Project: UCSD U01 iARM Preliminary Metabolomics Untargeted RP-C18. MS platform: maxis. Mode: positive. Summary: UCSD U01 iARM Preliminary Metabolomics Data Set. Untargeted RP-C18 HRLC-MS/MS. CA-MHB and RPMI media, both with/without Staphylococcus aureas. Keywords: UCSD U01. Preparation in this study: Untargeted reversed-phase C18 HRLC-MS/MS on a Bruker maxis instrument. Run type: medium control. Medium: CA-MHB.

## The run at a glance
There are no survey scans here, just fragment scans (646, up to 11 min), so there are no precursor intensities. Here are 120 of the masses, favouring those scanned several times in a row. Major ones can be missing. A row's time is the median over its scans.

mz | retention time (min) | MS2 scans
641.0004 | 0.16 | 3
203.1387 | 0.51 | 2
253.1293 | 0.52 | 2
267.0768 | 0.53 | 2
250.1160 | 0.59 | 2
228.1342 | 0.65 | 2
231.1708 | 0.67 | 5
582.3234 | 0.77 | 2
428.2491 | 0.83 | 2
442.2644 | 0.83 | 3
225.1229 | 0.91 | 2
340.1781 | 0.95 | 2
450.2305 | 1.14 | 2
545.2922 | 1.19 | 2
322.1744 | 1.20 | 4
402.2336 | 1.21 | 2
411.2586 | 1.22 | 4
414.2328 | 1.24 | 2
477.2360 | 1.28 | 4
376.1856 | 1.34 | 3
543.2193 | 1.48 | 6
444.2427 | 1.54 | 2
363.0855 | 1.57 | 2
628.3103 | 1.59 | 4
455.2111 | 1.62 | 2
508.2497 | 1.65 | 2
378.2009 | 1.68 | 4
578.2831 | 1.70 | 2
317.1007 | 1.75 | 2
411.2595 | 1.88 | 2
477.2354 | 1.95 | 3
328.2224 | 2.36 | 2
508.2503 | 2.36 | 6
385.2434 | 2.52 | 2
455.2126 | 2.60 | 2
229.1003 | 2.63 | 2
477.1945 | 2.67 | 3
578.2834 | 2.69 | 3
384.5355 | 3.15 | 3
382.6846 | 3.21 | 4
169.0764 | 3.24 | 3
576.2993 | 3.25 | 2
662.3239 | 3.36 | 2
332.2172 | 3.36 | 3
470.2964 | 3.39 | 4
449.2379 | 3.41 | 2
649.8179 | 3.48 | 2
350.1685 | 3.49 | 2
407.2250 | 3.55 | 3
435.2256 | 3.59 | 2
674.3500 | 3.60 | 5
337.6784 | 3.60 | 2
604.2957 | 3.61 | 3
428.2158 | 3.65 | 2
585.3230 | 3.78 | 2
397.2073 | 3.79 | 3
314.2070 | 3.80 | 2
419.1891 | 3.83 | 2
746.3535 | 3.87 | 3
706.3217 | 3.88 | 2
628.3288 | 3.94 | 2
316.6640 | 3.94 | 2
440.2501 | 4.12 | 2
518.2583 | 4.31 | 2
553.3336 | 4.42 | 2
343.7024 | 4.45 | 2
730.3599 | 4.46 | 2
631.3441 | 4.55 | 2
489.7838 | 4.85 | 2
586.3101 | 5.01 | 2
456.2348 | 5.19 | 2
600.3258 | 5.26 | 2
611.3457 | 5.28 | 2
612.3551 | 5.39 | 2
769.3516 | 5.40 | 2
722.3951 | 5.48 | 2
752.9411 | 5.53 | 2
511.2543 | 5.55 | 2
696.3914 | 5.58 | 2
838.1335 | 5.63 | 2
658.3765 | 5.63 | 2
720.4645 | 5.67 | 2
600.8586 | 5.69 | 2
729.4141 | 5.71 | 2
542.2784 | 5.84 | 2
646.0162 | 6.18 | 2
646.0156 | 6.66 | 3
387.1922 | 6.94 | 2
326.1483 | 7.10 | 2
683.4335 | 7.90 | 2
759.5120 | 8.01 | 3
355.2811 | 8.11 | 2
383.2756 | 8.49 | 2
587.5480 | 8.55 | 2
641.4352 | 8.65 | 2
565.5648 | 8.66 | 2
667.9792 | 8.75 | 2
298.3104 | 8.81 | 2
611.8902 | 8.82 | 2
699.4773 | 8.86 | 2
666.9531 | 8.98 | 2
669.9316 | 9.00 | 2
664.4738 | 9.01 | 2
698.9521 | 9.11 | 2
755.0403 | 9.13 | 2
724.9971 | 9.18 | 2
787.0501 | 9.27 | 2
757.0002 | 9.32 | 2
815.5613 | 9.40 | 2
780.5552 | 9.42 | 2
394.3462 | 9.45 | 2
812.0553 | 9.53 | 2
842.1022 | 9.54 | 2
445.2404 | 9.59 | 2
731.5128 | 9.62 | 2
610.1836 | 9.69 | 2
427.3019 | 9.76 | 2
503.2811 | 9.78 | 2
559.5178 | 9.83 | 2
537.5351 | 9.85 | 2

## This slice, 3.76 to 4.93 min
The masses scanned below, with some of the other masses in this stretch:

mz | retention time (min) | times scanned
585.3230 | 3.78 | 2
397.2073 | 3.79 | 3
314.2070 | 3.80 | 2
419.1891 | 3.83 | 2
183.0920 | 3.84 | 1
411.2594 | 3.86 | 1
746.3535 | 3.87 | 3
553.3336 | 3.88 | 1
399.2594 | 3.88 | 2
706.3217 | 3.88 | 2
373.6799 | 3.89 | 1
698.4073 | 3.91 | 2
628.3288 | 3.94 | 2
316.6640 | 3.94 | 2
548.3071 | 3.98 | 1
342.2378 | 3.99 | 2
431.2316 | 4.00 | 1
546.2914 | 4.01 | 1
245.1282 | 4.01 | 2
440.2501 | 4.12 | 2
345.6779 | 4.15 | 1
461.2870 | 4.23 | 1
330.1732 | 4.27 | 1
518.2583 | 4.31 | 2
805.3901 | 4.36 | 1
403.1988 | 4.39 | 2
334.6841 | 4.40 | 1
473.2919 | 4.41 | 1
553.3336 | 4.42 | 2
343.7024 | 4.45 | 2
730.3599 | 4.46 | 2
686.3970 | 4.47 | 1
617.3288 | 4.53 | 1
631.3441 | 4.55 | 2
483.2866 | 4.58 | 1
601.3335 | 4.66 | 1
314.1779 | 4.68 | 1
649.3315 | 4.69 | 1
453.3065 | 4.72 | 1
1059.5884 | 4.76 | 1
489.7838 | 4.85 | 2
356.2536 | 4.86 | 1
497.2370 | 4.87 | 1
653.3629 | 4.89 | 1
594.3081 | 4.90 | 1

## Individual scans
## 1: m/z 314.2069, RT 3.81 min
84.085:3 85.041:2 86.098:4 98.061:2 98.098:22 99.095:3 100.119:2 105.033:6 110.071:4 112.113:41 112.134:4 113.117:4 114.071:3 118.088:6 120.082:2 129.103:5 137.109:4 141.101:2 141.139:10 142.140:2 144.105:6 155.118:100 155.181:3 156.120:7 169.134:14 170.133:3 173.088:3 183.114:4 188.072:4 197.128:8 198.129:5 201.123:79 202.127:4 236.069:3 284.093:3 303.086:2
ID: Ion C15H28N3O4+, likely [M+H]+ of C15H27N3O4; structure open. (p = 0.70). Class: Carboxylic acids and derivatives.
Peaks:
201.123: C9H17N2O3+
198.129: C14H16N+
197.128: C10H17N2O2+
183.114: C9H15N2O2+
169.134: C9H17N2O+
155.118: C8H15N2O+
141.139: C8H17N2+
137.109: C8H13N2+
129.103: C6H13N2O+
118.088: C5H12NO2+
112.113: C7H14N+
110.071: C5H8N3+
105.033: C7H5O+
98.098: C6H12N+

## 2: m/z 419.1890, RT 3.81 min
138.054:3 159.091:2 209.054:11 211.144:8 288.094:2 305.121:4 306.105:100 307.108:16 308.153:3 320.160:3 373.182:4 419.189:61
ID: Ion C18H28N4NaO6+, likely [M+Na]+ of C18H28N4O6; structure open. (p = 0.86).
Peaks:
419.189: precursor
306.105: C12H17N3NaO5+
Possible structures for C18H28N4O6 [M+Na]+ (probability):
CCC(C)C(NC(=O)C1CCCN1C(=O)CNC(=O)C1CCC(=O)N1)C(=O)O (in silico) 15%
CC(C)CC(NC(=O)C1CCCN1C(=O)CNC(=O)C1CCC(=O)N1)C(=O)O (in silico) 5%
not listed 80%

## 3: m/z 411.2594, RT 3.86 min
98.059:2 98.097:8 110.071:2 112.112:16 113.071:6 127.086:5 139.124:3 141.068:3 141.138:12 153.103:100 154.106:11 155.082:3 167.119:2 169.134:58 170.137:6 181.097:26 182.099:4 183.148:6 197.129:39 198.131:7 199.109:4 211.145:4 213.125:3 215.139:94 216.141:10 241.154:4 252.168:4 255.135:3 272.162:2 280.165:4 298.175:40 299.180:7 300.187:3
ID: Ion C20H35N4O5+, likely [M+H]+ of C20H34N4O5; structure open. (p = 0.87).
Peaks:
298.175: C14H24N3O4+
280.165: C14H22N3O3+
215.139: C10H19N2O3+
197.129: C10H17N2O2+
181.097: C9H13N2O2+
169.134: C9H17N2O+
153.103: C8H13N2O+
141.138: C8H17N2+
127.086: C6H11N2O+
113.071: C5H9N2O+
112.112: C7H14N+
98.097: C6H12N+

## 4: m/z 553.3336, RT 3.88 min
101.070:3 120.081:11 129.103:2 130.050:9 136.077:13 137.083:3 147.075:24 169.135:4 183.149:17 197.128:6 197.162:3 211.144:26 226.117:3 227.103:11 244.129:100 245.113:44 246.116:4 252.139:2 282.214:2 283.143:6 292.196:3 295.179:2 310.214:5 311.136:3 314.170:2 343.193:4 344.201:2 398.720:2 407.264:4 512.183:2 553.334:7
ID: [M+H]+ of C26H44N6O7; a weak lead is CC(C)CC(N)C(=O)N1CCCC1C(=O)NC(C(=O)N1CCCC1C(=O)NC(CCC(N)=O)C(=O)O)C(C)C or something close to it. (p = 0.57).
Peaks:
553.334: precursor
211.144: C11H19N2O2+
197.128: C10H17N2O2+
183.149: C10H19N2O+
169.135: C9H17N2O+
136.077: C8H10NO+
130.050: C5H8NO3+
120.081: C8H10N+

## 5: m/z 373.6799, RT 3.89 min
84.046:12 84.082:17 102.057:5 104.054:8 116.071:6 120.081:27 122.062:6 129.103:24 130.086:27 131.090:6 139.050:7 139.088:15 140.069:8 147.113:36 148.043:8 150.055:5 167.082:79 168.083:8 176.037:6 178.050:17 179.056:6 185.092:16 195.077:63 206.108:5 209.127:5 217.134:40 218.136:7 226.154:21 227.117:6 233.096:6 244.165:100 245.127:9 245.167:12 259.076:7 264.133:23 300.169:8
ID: Low-mass fragments fit 116.071 C5H10NO2+, 84.082 C5H10N+, 84.046 C4H6NO+. Commonly read as 84.082 (lysine or pipecolate immonium), though other structures fit.

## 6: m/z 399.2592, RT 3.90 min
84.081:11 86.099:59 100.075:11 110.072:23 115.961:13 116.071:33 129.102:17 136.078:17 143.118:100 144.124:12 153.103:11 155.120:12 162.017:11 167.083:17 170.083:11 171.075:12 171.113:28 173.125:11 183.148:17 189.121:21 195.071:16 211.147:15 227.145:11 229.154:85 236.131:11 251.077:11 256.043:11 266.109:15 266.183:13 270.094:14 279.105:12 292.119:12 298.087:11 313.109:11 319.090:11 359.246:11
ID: Ion C19H35N4O5+, likely [M+H]+ of C19H34N4O5; structure open. A better scan would help confirm this. (p = 0.82).
Peaks:
236.131: C13H18NO3+
229.154: C11H21N2O3+
227.145: C16H19O+
195.071: C4H11N4O5+
171.113: C8H15N2O2+
170.083: C8H12NO3+
167.083: C8H11N2O2+
155.120: C8H15N2O+
153.103: C8H13N2O+
143.118: C7H15N2O+
129.102: C6H13N2O+
116.071: C5H10NO2+
110.072: C5H8N3+
100.075: C5H10NO+
84.081: C5H10N+
Possible structures for C19H34N4O5 [M+H]+ (probability):
CCC(C)C(NC(=O)C1CCCN1C(=O)C(NC(=O)C(C)N)C(C)C)C(=O)O 13%
not listed 87%

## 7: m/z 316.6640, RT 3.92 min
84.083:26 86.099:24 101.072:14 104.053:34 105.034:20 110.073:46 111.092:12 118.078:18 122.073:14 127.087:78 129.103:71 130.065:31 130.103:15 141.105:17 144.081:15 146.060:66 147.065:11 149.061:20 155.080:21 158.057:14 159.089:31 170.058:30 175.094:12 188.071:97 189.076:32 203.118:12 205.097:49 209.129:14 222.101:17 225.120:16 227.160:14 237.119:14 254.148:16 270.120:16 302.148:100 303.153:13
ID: Low-mass fragments fit 101.072 C4H9N2O+, 84.083 C5H10N+. Commonly read as 84.083 (lysine or pipecolate immonium), though other structures fit.

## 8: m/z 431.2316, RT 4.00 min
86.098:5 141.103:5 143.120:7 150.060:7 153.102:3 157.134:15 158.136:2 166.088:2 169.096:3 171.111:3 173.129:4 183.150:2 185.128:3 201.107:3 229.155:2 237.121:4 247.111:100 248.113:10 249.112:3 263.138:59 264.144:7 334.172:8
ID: [M+H]+ of C19H34N4O5S; a weak lead is CSCCC(NC(=O)C1CCCN1C(=O)C(CC(C)C)NC(=O)C(C)N)C(=O)O or something close to it. (p = 0.51). Class: Polypeptides.
Peaks:
247.111: C10H19N2O3S+
157.134: C8H17N2O+
150.060: C5H12NO2S+
143.120: C7H15N2O+
141.103: C7H13N2O+
86.098: C5H12N+

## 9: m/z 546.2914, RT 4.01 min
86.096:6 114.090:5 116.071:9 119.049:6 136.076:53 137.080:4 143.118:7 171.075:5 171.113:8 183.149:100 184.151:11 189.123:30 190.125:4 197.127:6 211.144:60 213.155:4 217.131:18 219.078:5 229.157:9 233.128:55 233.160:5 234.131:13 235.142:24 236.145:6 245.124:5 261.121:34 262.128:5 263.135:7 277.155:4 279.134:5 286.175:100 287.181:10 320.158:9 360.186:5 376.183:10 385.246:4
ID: [M+H]+ of C27H39N5O7; a weak lead is CC(N)C(=O)NC(C(=O)N1CCCC1C(=O)NC(Cc1ccc(O)cc1)C(=O)N1CCCC1C(=O)O)C(C)C or something close to it. (p = 0.58). Class: Polypeptides. A better scan would help confirm this.
Peaks:
376.183: C14H26N5O7+
320.158: C11H22N5O6+
279.134: C14H19N2O4+
263.135: C9H19N4O5+
262.128: C11H20NO6+
261.121: C9H17N4O5+
245.124: C9H17N4O4+
233.160: C9H21N4O3+
229.157: C11H21N2O3+
219.078: C11H11N2O3+
217.131: C8H17N4O3+
211.144: C11H19N2O2+
189.123: C8H17N2O3+
183.149: C10H19N2O+
171.113: C8H15N2O2+
143.118: C7H15N2O+
136.076: C8H10NO+
119.049: C8H7O+
116.071: C5H10NO2+
86.096: C5H12N+

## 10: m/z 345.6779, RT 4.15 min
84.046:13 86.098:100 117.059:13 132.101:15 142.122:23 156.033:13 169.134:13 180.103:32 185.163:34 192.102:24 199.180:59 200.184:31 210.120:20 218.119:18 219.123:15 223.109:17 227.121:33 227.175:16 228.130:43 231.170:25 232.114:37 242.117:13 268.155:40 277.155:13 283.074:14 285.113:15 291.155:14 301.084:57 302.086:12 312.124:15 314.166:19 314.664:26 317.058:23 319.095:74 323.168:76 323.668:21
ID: Low-mass fragments fit 86.098 C5H12N+, 84.046 C4H6NO+. Commonly read as 86.098 (leucine or isoleucine immonium), though other structures fit.

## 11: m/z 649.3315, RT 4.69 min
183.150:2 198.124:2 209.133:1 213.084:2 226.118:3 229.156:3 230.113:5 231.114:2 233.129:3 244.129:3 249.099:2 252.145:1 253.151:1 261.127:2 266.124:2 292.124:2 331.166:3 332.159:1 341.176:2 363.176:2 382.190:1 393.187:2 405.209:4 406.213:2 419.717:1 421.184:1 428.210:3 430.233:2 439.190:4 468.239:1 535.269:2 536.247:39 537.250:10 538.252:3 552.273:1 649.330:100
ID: [M+Na]+ of C32H46N6O7; a weak lead is Isoleucine, L-prolyl-phenylalanyl-prolylglycyl-prolyl-, CCC(C)C(NC(=O)C1CCCN1C(=O)CNC(=O)C1CCCN1C(=O)C(Cc1ccccc1)NC(=O)C1CCCN1)C(=O)O or something close to it. (p = 0.64). Class: Polypeptides. This ion alone may not settle the call.
Peaks:
649.330: precursor
183.150: C10H19N2O+

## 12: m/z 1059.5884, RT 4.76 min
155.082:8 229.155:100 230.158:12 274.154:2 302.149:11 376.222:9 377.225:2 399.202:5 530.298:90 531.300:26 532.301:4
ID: Composition C54H79N10O12+; not identified further.

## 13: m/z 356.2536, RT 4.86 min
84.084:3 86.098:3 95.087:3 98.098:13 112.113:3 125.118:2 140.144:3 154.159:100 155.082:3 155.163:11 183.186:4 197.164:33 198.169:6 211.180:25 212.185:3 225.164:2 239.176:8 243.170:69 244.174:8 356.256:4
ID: Ion C18H34N3O4+, likely [M+H]+ of C18H33N3O4; structure open. (p = 0.74). Class: Carboxylic acids and derivatives. A better scan would help confirm this.
Peaks:
356.256: precursor
243.170: C12H23N2O3+
239.176: C13H23N2O2+
211.180: C12H23N2O+
197.164: C11H21N2O+
154.159: C10H20N+
98.098: C6H12N+

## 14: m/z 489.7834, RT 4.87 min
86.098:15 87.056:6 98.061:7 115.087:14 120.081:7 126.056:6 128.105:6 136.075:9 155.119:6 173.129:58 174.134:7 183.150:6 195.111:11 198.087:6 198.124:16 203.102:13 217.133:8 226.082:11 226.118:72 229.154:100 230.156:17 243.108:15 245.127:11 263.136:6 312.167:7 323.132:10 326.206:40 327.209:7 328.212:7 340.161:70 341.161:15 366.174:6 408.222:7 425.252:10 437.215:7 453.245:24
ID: Low-mass fragments fit 115.087 C5H11N2O+, 87.056 C3H7N2O+, 86.098 C5H12N+.

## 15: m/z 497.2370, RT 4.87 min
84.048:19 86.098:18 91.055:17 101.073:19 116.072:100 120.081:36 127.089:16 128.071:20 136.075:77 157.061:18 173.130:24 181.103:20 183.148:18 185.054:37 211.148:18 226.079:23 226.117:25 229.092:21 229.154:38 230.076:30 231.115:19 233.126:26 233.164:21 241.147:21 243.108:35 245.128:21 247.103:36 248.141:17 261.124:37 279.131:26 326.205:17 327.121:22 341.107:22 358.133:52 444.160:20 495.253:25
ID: Losses from the precursor: C12H20O10 to 173.130. Low-mass fragments fit 116.072 C5H10NO2+, 86.098 C5H12N+. Commonly read as 86.098 (leucine or isoleucine immonium), though other structures fit.

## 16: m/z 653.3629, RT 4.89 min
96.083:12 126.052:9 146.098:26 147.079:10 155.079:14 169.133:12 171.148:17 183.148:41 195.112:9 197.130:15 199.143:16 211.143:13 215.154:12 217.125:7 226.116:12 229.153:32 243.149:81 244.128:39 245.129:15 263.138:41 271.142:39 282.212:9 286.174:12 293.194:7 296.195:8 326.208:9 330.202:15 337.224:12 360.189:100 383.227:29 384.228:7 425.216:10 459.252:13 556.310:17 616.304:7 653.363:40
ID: Low-mass fragments fit 96.083 C6H10N+.

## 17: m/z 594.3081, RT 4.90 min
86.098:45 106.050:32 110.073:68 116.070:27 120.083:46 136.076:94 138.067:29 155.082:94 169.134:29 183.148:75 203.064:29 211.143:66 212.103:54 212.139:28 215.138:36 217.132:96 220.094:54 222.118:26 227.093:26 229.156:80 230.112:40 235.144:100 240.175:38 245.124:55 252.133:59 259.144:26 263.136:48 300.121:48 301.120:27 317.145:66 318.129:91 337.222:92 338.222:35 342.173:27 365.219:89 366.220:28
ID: Low-mass fragments fit 116.070 C5H10NO2+, 106.050 C3H8NO3+, 86.098 C5H12N+. Commonly read as 86.098 (leucine or isoleucine immonium), though other structures fit.

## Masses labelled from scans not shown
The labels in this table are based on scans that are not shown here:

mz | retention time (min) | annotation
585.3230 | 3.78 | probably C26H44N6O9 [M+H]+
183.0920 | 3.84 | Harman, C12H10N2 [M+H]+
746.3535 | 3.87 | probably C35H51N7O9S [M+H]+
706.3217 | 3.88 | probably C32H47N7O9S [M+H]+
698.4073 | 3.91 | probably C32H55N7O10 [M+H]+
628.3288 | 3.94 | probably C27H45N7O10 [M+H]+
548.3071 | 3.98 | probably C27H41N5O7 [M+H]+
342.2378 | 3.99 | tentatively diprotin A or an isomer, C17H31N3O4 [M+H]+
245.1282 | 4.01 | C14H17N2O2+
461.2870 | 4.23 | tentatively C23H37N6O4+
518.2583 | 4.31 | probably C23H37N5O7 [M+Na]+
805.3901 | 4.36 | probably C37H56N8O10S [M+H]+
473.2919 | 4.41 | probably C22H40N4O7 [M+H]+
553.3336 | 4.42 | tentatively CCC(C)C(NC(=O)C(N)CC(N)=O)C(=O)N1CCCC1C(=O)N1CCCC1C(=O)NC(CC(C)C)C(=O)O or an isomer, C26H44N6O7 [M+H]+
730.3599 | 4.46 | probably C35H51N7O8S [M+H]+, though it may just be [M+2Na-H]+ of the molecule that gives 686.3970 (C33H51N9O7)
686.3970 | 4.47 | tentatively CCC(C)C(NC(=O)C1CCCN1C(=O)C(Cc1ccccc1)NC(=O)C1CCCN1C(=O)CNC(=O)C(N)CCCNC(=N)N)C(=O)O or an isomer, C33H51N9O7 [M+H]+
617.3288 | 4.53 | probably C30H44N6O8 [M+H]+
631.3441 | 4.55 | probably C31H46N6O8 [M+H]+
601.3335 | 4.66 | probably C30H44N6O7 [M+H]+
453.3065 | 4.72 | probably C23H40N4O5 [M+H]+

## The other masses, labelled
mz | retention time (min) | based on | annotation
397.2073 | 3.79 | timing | probably [M+H]+ of the molecule that gives 419.1891 (C18H28N4O6)
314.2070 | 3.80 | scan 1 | probably C15H27N3O4 [M+H]+
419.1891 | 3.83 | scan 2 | probably C18H28N4O6 [M+Na]+
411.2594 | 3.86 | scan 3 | probably C20H34N4O5 [M+H]+
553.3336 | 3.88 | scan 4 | tentatively CC(C)CC(N)C(=O)N1CCCC1C(=O)NC(C(=O)N1CCCC1C(=O)NC(CCC(N)=O)C(=O)O)C(C)C or an isomer, C26H44N6O7 [M+H]+
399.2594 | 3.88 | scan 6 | probably C19H34N4O5 [M+H]+
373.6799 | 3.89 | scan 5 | not assigned
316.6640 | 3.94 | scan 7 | not assigned
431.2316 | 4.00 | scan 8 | tentatively CSCCC(NC(=O)C1CCCN1C(=O)C(CC(C)C)NC(=O)C(C)N)C(=O)O or an isomer, C19H34N4O5S [M+H]+
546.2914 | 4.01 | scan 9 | tentatively CC(N)C(=O)NC(C(=O)N1CCCC1C(=O)NC(Cc1ccc(O)cc1)C(=O)N1CCCC1C(=O)O)C(C)C or an isomer, C27H39N5O7 [M+H]+
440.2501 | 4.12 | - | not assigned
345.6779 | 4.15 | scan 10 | not assigned
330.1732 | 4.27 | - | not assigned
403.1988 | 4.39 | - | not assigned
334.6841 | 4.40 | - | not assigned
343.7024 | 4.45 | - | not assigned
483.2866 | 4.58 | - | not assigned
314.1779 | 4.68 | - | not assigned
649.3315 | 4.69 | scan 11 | tentatively Isoleucine, L-prolyl-phenylalanyl-prolylglycyl-prolyl- or an isomer, C32H46N6O7 [M+Na]+
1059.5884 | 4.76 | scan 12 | probably C54H79N10O12+
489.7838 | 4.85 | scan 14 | not assigned
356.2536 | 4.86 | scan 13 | probably C18H33N3O4 [M+H]+
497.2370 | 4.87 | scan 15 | not assigned
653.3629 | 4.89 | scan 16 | not assigned
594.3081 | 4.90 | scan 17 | not assigned

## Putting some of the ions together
- At 3.83 min, 2 masses probably come from one molecule, C18H28N4O6: 419.1891 [M+Na]+ and 397.2073 [M+H]+.